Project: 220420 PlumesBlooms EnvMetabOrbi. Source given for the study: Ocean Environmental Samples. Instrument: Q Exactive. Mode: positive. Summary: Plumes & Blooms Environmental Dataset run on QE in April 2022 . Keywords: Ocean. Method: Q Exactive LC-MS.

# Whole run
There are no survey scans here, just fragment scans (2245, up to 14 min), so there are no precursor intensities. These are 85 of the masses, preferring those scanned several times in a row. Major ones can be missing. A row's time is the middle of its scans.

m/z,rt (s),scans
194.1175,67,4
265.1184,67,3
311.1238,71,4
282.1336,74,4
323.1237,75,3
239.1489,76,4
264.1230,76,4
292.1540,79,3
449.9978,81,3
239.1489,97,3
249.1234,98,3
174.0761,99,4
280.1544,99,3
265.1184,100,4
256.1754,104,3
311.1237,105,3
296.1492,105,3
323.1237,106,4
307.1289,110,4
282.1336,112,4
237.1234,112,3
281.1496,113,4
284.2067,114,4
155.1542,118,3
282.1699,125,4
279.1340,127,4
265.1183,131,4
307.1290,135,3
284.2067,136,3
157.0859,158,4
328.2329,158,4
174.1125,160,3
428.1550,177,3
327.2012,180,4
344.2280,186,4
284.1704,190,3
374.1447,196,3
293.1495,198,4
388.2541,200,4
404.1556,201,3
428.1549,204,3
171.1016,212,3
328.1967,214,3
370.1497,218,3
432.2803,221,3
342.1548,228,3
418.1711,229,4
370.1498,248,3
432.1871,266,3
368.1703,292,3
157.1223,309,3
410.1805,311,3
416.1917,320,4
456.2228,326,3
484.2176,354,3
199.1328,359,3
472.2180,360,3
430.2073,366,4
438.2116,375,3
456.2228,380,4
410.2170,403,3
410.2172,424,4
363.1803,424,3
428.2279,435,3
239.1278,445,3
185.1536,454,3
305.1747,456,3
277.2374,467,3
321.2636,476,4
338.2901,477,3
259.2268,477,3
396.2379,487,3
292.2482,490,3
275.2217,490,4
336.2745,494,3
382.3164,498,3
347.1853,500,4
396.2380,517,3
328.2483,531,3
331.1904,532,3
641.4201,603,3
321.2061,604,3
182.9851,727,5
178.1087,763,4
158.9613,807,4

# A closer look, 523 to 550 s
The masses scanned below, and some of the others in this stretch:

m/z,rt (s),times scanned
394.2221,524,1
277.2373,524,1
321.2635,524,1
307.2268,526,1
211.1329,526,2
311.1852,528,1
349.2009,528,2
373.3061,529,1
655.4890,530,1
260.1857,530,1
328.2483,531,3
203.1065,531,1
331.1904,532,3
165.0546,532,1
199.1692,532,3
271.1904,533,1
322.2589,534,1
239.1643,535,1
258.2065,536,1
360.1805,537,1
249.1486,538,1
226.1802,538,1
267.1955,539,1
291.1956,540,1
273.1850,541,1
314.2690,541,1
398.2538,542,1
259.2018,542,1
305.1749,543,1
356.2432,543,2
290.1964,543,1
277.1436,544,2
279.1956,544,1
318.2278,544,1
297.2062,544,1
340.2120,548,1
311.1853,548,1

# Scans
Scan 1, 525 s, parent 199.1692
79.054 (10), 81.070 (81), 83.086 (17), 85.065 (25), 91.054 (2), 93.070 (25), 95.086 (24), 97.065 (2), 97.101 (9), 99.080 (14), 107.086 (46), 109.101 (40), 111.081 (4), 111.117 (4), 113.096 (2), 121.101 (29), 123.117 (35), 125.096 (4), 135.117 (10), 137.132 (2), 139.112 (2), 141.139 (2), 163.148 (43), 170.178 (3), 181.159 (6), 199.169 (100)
Composition C12H23O2+; not identified further. Estimated probability 1.00.
Peaks:
  79.054 C6H7+
  81.070 C6H9+
  83.086 C6H11+
  85.065 C5H9O+
  93.070 C7H9+
  95.086 C7H11+
  97.101 C7H13+
  99.080 C6H11O+
  107.086 C8H11+
  109.101 C8H13+
  111.081 C7H11O+
  111.117 C8H15+
  121.101 C9H13+
  123.117 C9H15+
  125.096 C8H13O+
  135.117 C10H15+
  163.148 C12H19+
  181.159 C12H21O+
  199.169 precursor

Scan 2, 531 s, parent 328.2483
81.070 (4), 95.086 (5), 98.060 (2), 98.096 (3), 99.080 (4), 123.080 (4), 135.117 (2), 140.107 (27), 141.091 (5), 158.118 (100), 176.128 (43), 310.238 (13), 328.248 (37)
Level 2: C18H33NO4 | [M+H]+ | CC(C)CC1NC(=O)CCCCCCCC(C)OC(=O)CC1O.
Peaks:
  123.080 C8H11O+
  135.117 C10H15+
  140.107 C8H14NO+
  158.118 C8H16NO2+
  176.128 C8H18NO3+
  310.238 C18H32NO3+
  328.248 precursor

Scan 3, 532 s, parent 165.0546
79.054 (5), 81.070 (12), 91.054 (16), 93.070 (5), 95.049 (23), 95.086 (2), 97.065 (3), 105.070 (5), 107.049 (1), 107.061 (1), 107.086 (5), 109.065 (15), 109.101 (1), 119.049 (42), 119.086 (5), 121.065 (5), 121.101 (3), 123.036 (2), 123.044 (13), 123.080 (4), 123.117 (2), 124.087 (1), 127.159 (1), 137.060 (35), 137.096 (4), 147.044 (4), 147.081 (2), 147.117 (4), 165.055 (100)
Composition C9H9O3+; not identified further. Estimated probability 1.00.
Peaks:
  79.054 C6H7+
  81.070 C6H9+
  91.054 C7H7+
  93.070 C7H9+
  95.049 C6H7O+
  109.065 C7H9O+
  119.049 C8H7O+
  121.065 C8H9O+
  123.044 C7H7O2+
  137.060 C8H9O2+
  147.044 C9H7O2+
  165.055 precursor

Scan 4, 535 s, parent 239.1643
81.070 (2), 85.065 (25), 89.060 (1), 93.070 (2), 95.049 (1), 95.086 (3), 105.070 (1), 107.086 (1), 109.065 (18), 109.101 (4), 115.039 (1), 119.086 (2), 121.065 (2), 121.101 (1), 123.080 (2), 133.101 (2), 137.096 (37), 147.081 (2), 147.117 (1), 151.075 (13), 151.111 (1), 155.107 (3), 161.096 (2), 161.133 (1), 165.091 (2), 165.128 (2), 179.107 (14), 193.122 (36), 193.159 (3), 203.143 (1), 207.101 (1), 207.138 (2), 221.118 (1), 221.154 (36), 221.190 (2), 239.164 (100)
Composition C14H23O3+; not identified further. Estimated probability 1.00.
Peaks:
  81.070 C6H9+
  85.065 C5H9O+
  93.070 C7H9+
  95.086 C7H11+
  109.065 C7H9O+
  109.101 C8H13+
  119.086 C9H11+
  121.065 C8H9O+
  123.080 C8H11O+
  137.096 C9H13O+
  151.075 C9H11O2+
  155.107 C9H15O2+
  161.096 C11H13O+
  165.091 C10H13O2+
  165.128 C11H17O+
  179.107 C11H15O2+
  193.122 C12H17O2+
  193.159 C13H21O+
  207.138 C13H19O2+
  221.154 C14H21O2+
  239.164 precursor

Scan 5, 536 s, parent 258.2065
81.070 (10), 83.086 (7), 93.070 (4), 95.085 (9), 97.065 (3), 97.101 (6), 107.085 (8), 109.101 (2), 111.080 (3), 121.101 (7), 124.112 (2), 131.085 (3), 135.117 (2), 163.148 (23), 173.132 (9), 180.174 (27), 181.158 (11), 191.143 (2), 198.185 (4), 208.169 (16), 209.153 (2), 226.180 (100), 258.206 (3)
Composition C14H28NO3+; not identified further. Estimated probability 1.00. Class: Fatty Acyls.
Peaks:
  81.070 C6H9+
  83.086 C6H11+
  93.070 C7H9+
  95.085 C7H11+
  97.101 C7H13+
  107.085 C8H11+
  121.101 C9H13+
  163.148 C12H19+
  173.132 C13H17+
  180.174 C12H22N+
  181.158 C12H21O+
  198.185 C12H24NO+
  208.169 C13H22NO+
  226.180 C13H24NO2+
  258.206 precursor

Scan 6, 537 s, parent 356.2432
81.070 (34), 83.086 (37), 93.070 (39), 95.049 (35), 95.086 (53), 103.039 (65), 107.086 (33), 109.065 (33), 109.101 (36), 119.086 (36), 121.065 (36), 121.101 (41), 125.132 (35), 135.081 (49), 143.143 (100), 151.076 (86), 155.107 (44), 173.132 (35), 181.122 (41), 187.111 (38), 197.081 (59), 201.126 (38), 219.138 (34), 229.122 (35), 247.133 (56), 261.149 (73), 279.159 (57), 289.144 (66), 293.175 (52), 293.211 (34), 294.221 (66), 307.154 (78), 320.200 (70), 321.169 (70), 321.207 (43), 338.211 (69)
Composition C19H34NO5+; not identified further. Estimated probability 0.94.
Peaks:
  81.070 C6H9+
  83.086 C6H11+
  93.070 C7H9+
  95.049 C6H7O+
  95.086 C7H11+
  103.039 C4H7O3+
  107.086 C8H11+
  109.065 C7H9O+
  109.101 C8H13+
  119.086 C9H11+
  121.065 C8H9O+
  121.101 C9H13+
  125.132 C9H17+
  135.081 C9H11O+
  143.143 C9H19O+
  151.076 C9H11O2+
  155.107 C9H15O2+
  173.132 C13H17+
  181.122 C11H17O2+
  187.111 C13H15O+
  197.081 C10H13O4+
  261.149 C16H21O3+
  279.159 C16H23O4+
  293.175 C17H25O4+
  293.211 C18H29O3+
  321.207 C19H29O4+

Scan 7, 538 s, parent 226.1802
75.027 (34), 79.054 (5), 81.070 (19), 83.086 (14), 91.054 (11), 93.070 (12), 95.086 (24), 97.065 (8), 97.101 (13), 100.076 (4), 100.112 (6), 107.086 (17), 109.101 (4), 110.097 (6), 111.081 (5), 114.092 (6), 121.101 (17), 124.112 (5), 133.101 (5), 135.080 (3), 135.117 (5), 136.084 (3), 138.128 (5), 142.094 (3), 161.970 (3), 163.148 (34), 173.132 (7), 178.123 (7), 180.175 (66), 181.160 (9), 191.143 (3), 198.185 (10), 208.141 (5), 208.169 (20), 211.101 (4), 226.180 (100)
Composition C13H24NO2+; not identified further. Estimated probability 1.00.
Peaks:
  79.054 C6H7+
  81.070 C6H9+
  83.086 C6H11+
  91.054 C7H7+
  93.070 C7H9+
  95.086 C7H11+
  97.065 C6H9O+
  97.101 C7H13+
  100.076 C5H10NO+
  100.112 C6H14N+
  107.086 C8H11+
  109.101 C8H13+
  110.097 C7H12N+
  111.081 C7H11O+
  114.092 C6H12NO+
  121.101 C9H13+
  124.112 C8H14N+
  135.117 C10H15+
  138.128 C9H16N+
  163.148 C12H19+
  173.132 C13H17+
  178.123 C11H16NO+
  180.175 C12H22N+
  181.160 C12H21O+
  191.143 C13H19O+
  198.185 C12H24NO+
  208.169 C13H22NO+
  226.180 precursor

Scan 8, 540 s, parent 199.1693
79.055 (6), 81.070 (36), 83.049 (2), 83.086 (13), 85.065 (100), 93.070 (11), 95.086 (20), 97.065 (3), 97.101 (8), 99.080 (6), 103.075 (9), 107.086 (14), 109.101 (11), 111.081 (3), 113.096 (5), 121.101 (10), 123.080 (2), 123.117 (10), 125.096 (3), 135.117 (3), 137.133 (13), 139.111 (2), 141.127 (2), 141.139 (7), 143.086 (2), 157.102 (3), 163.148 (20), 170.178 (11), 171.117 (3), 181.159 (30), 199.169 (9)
Composition C12H23O2+; not identified further. Estimated probability 1.00.
Peaks:
  79.055 C6H7+
  81.070 C6H9+
  83.086 C6H11+
  85.065 C5H9O+
  93.070 C7H9+
  95.086 C7H11+
  97.101 C7H13+
  99.080 C6H11O+
  103.075 C5H11O2+
  107.086 C8H11+
  109.101 C8H13+
  113.096 C7H13O+
  121.101 C9H13+
  123.117 C9H15+
  137.133 C10H17+
  163.148 C12H19+
  181.159 C12H21O+
  199.169 precursor

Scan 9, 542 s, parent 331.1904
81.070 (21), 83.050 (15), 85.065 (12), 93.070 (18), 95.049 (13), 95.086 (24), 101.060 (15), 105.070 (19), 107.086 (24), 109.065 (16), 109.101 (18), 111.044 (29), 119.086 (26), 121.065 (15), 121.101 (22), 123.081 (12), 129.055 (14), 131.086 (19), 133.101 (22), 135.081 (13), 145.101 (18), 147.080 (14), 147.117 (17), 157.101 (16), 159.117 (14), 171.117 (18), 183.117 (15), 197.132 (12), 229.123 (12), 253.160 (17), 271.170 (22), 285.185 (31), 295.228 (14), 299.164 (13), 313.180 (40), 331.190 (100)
Composition C20H27O4+; not identified further. Estimated probability 0.99.
Peaks:
  81.070 C6H9+
  83.050 C5H7O+
  85.065 C5H9O+
  93.070 C7H9+
  95.049 C6H7O+
  95.086 C7H11+
  101.060 C5H9O2+
  105.070 C8H9+
  107.086 C8H11+
  109.065 C7H9O+
  109.101 C8H13+
  111.044 C6H7O2+
  119.086 C9H11+
  121.065 C8H9O+
  121.101 C9H13+
  123.081 C8H11O+
  129.055 C6H9O3+
  131.086 C10H11+
  135.081 C9H11O+
  145.101 C11H13+
  147.080 C10H11O+
  147.117 C11H15+
  157.101 C12H13+
  159.117 C12H15+
  171.117 C13H15+
  183.117 C14H15+
  197.132 C15H17+
  229.123 C15H17O2+
  253.160 C18H21O+
  271.170 C18H23O2+
  285.185 C19H25O2+
  299.164 C19H23O3+
  313.180 C20H25O3+
  331.190 precursor

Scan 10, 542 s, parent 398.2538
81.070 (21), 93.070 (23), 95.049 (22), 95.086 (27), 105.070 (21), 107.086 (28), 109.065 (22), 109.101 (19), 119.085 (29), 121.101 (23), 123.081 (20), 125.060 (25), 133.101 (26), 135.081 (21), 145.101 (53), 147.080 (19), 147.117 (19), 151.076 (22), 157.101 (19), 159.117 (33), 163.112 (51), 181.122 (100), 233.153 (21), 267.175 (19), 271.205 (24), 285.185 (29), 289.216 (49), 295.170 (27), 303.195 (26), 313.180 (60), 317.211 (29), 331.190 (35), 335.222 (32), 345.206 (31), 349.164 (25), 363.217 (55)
Best ion formula, uncertain: C21H36NO6+. Estimated probability 0.87.
Peaks:
  81.070 C6H9+
  93.070 C7H9+
  95.049 C6H7O+
  95.086 C7H11+
  105.070 C8H9+
  107.086 C8H11+
  109.065 C7H9O+
  109.101 C8H13+
  119.085 C9H11+
  121.101 C9H13+
  123.081 C8H11O+
  125.060 C7H9O2+
  135.081 C9H11O+
  145.101 C11H13+
  147.080 C10H11O+
  147.117 C11H15+
  151.076 C9H11O2+
  157.101 C12H13+
  159.117 C12H15+
  163.112 C11H15O+
  181.122 C11H17O2+
  233.153 C15H21O2+
  267.175 C19H23O+
  271.205 C19H27O+
  285.185 C19H25O2+
  289.216 C19H29O2+
  295.170 C20H23O2+
  303.195 C19H27O3+
  313.180 C20H25O3+
  317.211 C20H29O3+
  331.190 C20H27O4+
  335.222 C20H31O4+
  345.206 C21H29O4+
  363.217 C21H31O5+

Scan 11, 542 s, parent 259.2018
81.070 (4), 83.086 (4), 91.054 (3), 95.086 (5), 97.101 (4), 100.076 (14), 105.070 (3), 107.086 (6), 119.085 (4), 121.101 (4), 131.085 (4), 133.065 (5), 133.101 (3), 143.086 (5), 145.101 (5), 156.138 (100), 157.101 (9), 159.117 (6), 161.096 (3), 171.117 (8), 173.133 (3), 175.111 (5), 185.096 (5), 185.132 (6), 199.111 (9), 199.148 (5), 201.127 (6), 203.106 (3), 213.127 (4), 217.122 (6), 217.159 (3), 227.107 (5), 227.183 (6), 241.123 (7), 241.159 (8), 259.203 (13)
C13H27N2O3+; most likely C13H26N2O3 as [M+H]+. No structure assigned. Estimated probability 0.93. Class: Carboxylic acids and derivatives.
Candidates for C13H26N2O3 [M+H]+, with the chance of each:
  4-(dibutylcarbamoylamino)butanoic acid, CCCCN(CCCC)C(=O)NCCCC(=O)O: 0.10
  something else: 0.90
Peaks:
  95.086 C7H11+
  97.101 C7H13+
  100.076 C5H10NO+
  107.086 C8H11+
  119.085 C9H11+
  121.101 C9H13+
  131.085 C10H11+
  133.065 C9H9O+
  145.101 C11H13+
  156.138 C9H18NO+
  159.117 C12H15+
  259.203 precursor

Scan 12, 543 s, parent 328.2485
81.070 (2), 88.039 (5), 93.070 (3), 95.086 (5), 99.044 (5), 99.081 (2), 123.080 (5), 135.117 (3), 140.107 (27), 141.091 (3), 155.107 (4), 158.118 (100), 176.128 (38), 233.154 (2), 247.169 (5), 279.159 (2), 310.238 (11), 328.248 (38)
C18H33NO4, [M+H]+: CC(C)CC1NC(=O)CCCCCCCC(C)OC(=O)CC1O or an isomer (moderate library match).
Peaks:
  123.080 C8H11O+
  135.117 C10H15+
  140.107 C8H14NO+
  158.118 C8H16NO2+
  176.128 C8H18NO3+
  310.238 C18H32NO3+
  328.248 precursor

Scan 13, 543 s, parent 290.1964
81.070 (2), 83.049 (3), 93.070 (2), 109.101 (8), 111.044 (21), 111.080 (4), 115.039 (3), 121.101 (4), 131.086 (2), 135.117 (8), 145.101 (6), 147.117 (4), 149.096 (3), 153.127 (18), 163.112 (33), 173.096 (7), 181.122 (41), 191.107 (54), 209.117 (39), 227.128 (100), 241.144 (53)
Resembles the [M+NH4]+ spectrum of 4-Oxododecanedioic acid (O=C(O)CCCCCCCC(=O)CCC(=O)O, m/z 262.1649); the precursor differs by +C2H4. Formula C14H24O5, [M+NH4]+. The link is tentative.
Peaks:
  83.049 C5H7O+
  93.070 C7H9+
  109.101 C8H13+
  111.044 C6H7O2+
  111.080 C7H11O+
  121.101 C9H13+
  135.117 C10H15+
  145.101 C11H13+
  147.117 C11H15+
  149.096 C10H13O+
  153.127 C10H17O+
  163.112 C11H15O+
  173.096 C12H13O+
  181.122 C11H17O2+
  191.107 C12H15O2+
  209.117 C12H17O3+
  227.128 C12H19O4+

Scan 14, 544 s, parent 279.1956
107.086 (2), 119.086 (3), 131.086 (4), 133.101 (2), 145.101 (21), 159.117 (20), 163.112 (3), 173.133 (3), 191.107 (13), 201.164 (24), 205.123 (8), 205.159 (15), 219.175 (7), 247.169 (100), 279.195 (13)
Level 3: related to the [M+H]+ ion of Methyl jasmonate, CCC=CCC1C(=O)CCC1CC(=O)OC, with +C4H6 (+54.0470 Da). That gives C17H26O3 ([M+H]+). The formula is firmer than the structure.
Peaks:
  107.086 C8H11+
  119.086 C9H11+
  131.086 C10H11+
  145.101 C11H13+
  159.117 C12H15+
  163.112 C11H15O+
  173.133 C13H17+
  191.107 C12H15O2+
  201.164 C15H21+
  205.123 C13H17O2+
  205.159 C14H21O+
  219.175 C15H23O+
  247.169 C16H23O2+
  279.195 precursor

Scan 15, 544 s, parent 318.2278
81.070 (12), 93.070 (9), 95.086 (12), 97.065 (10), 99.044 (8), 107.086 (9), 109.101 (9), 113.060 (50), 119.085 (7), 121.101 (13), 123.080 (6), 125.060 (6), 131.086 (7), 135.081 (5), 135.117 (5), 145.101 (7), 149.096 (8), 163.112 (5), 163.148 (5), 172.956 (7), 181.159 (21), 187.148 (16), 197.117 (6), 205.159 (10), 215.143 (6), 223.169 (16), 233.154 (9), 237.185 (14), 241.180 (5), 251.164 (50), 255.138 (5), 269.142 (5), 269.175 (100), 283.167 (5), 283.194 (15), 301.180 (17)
C16H32NO5+; most likely C16H28O5 as [M+NH4]+. No structure assigned. Estimated probability 0.97.
Peaks:
  81.070 C6H9+
  93.070 C7H9+
  95.086 C7H11+
  97.065 C6H9O+
  99.044 C5H7O2+
  107.086 C8H11+
  109.101 C8H13+
  113.060 C6H9O2+
  119.085 C9H11+
  121.101 C9H13+
  123.080 C8H11O+
  125.060 C7H9O2+
  131.086 C10H11+
  135.081 C9H11O+
  135.117 C10H15+
  145.101 C11H13+
  149.096 C10H13O+
  163.112 C11H15O+
  163.148 C12H19+
  181.159 C12H21O+
  187.148 C14H19+
  205.159 C14H21O+
  215.143 C15H19O+
  223.169 C14H23O2+
  233.154 C15H21O2+
  237.185 C15H25O2+
  241.180 C14H25O3+
  251.164 C15H23O3+
  269.175 C15H25O4+

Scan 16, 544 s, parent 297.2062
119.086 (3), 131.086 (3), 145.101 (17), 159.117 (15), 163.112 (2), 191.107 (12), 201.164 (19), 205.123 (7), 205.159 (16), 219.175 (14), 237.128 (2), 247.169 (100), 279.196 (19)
Composition C17H29O4+; not identified further. Estimated probability 1.00.
Peaks:
  145.101 C11H13+
  159.117 C12H15+
  201.164 C15H21+
  205.159 C14H21O+
  219.175 C15H23O+
  247.169 C16H23O2+
  279.196 C17H27O3+

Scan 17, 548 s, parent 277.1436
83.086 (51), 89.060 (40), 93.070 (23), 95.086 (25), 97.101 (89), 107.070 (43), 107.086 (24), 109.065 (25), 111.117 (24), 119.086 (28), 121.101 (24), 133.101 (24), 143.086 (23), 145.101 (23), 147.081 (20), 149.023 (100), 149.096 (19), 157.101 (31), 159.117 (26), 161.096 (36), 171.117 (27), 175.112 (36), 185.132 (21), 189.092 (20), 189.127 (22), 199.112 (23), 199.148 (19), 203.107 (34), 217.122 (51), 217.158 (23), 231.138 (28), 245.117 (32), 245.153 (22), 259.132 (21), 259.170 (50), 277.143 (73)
Composition C16H21O4+; not identified further. Estimated probability 0.97.
Peaks:
  83.086 C6H11+
  93.070 C7H9+
  95.086 C7H11+
  97.101 C7H13+
  107.070 C4H11O3+
  107.086 C8H11+
  109.065 C7H9O+
  111.117 C8H15+
  119.086 C9H11+
  121.101 C9H13+
  143.086 C11H11+
  145.101 C11H13+
  147.081 C10H11O+
  149.023 C8H5O3+
  149.096 C10H13O+
  157.101 C12H13+
  159.117 C12H15+
  161.096 C11H13O+
  171.117 C13H15+
  175.112 C12H15O+
  185.132 C14H17+
  189.092 C12H13O2+
  189.127 C13H17O+
  199.112 C14H15O+
  199.148 C15H19+
  203.107 C13H15O2+
  217.122 C14H17O2+
  231.138 C15H19O2+
  245.117 C15H17O3+
  277.143 precursor

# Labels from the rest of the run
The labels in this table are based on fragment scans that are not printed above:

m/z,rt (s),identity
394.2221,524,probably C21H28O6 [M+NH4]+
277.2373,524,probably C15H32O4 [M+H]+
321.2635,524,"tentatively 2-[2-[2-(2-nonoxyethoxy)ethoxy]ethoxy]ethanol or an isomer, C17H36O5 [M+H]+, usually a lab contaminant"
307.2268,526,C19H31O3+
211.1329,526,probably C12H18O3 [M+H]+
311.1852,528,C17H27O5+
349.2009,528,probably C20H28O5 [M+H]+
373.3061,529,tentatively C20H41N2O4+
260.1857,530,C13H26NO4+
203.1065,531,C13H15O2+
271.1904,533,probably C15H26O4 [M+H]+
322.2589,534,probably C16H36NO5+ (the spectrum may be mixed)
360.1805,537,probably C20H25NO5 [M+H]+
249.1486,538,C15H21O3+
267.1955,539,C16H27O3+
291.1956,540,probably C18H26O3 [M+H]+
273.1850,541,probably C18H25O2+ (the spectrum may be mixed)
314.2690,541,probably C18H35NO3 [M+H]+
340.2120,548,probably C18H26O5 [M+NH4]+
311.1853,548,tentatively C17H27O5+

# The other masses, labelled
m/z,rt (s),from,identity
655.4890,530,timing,probably [2M+H]+ of the molecule that gives 328.2483 (putatively CC(C)CC1NC(=O)CCCCCCCC(C)OC(=O)CC1O)
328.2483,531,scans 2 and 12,"putatively CC(C)CC1NC(=O)CCCCCCCC(C)OC(=O)CC1O, C18H33NO4 [M+H]+"
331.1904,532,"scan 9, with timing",probably [M+H-H2O]+ of the molecule that gives 349.2009 (C20H28O5)
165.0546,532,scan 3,C9H9O3+
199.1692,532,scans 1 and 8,C12H23O2+
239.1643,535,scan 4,C14H23O3+
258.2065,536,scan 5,C14H28NO3+
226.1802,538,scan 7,C13H24NO2+
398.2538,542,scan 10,tentatively C21H36NO6+
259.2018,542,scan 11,probably C13H26N2O3 [M+H]+
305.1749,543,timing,probably [M+H-H2O]+ of the molecule that gives 340.2120 (C18H26O5)
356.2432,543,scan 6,C19H34NO5+
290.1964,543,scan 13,probably C14H24O5 [M+NH4]+
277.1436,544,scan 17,C16H21O4+
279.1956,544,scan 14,probably C17H26O3 [M+H]+
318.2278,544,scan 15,probably C16H28O5 [M+NH4]+
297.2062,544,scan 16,C17H29O4+

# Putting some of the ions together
- At 528 s, 2 masses probably come from one molecule, C20H28O5: 349.2009 [M+H]+ and 331.1904 [M+H-H2O]+.
- At 531 s, 2 masses probably come from one molecule, putatively CC(C)CC1NC(=O)CCCCCCCC(C)OC(=O)CC1O (C18H33NO4): 328.2483 [M+H]+ and 655.4890 [2M+H]+.
- At 548 s, 2 masses probably come from one molecule, C18H26O5: 340.2120 [M+NH4]+ and 305.1749 [M+H-H2O]+.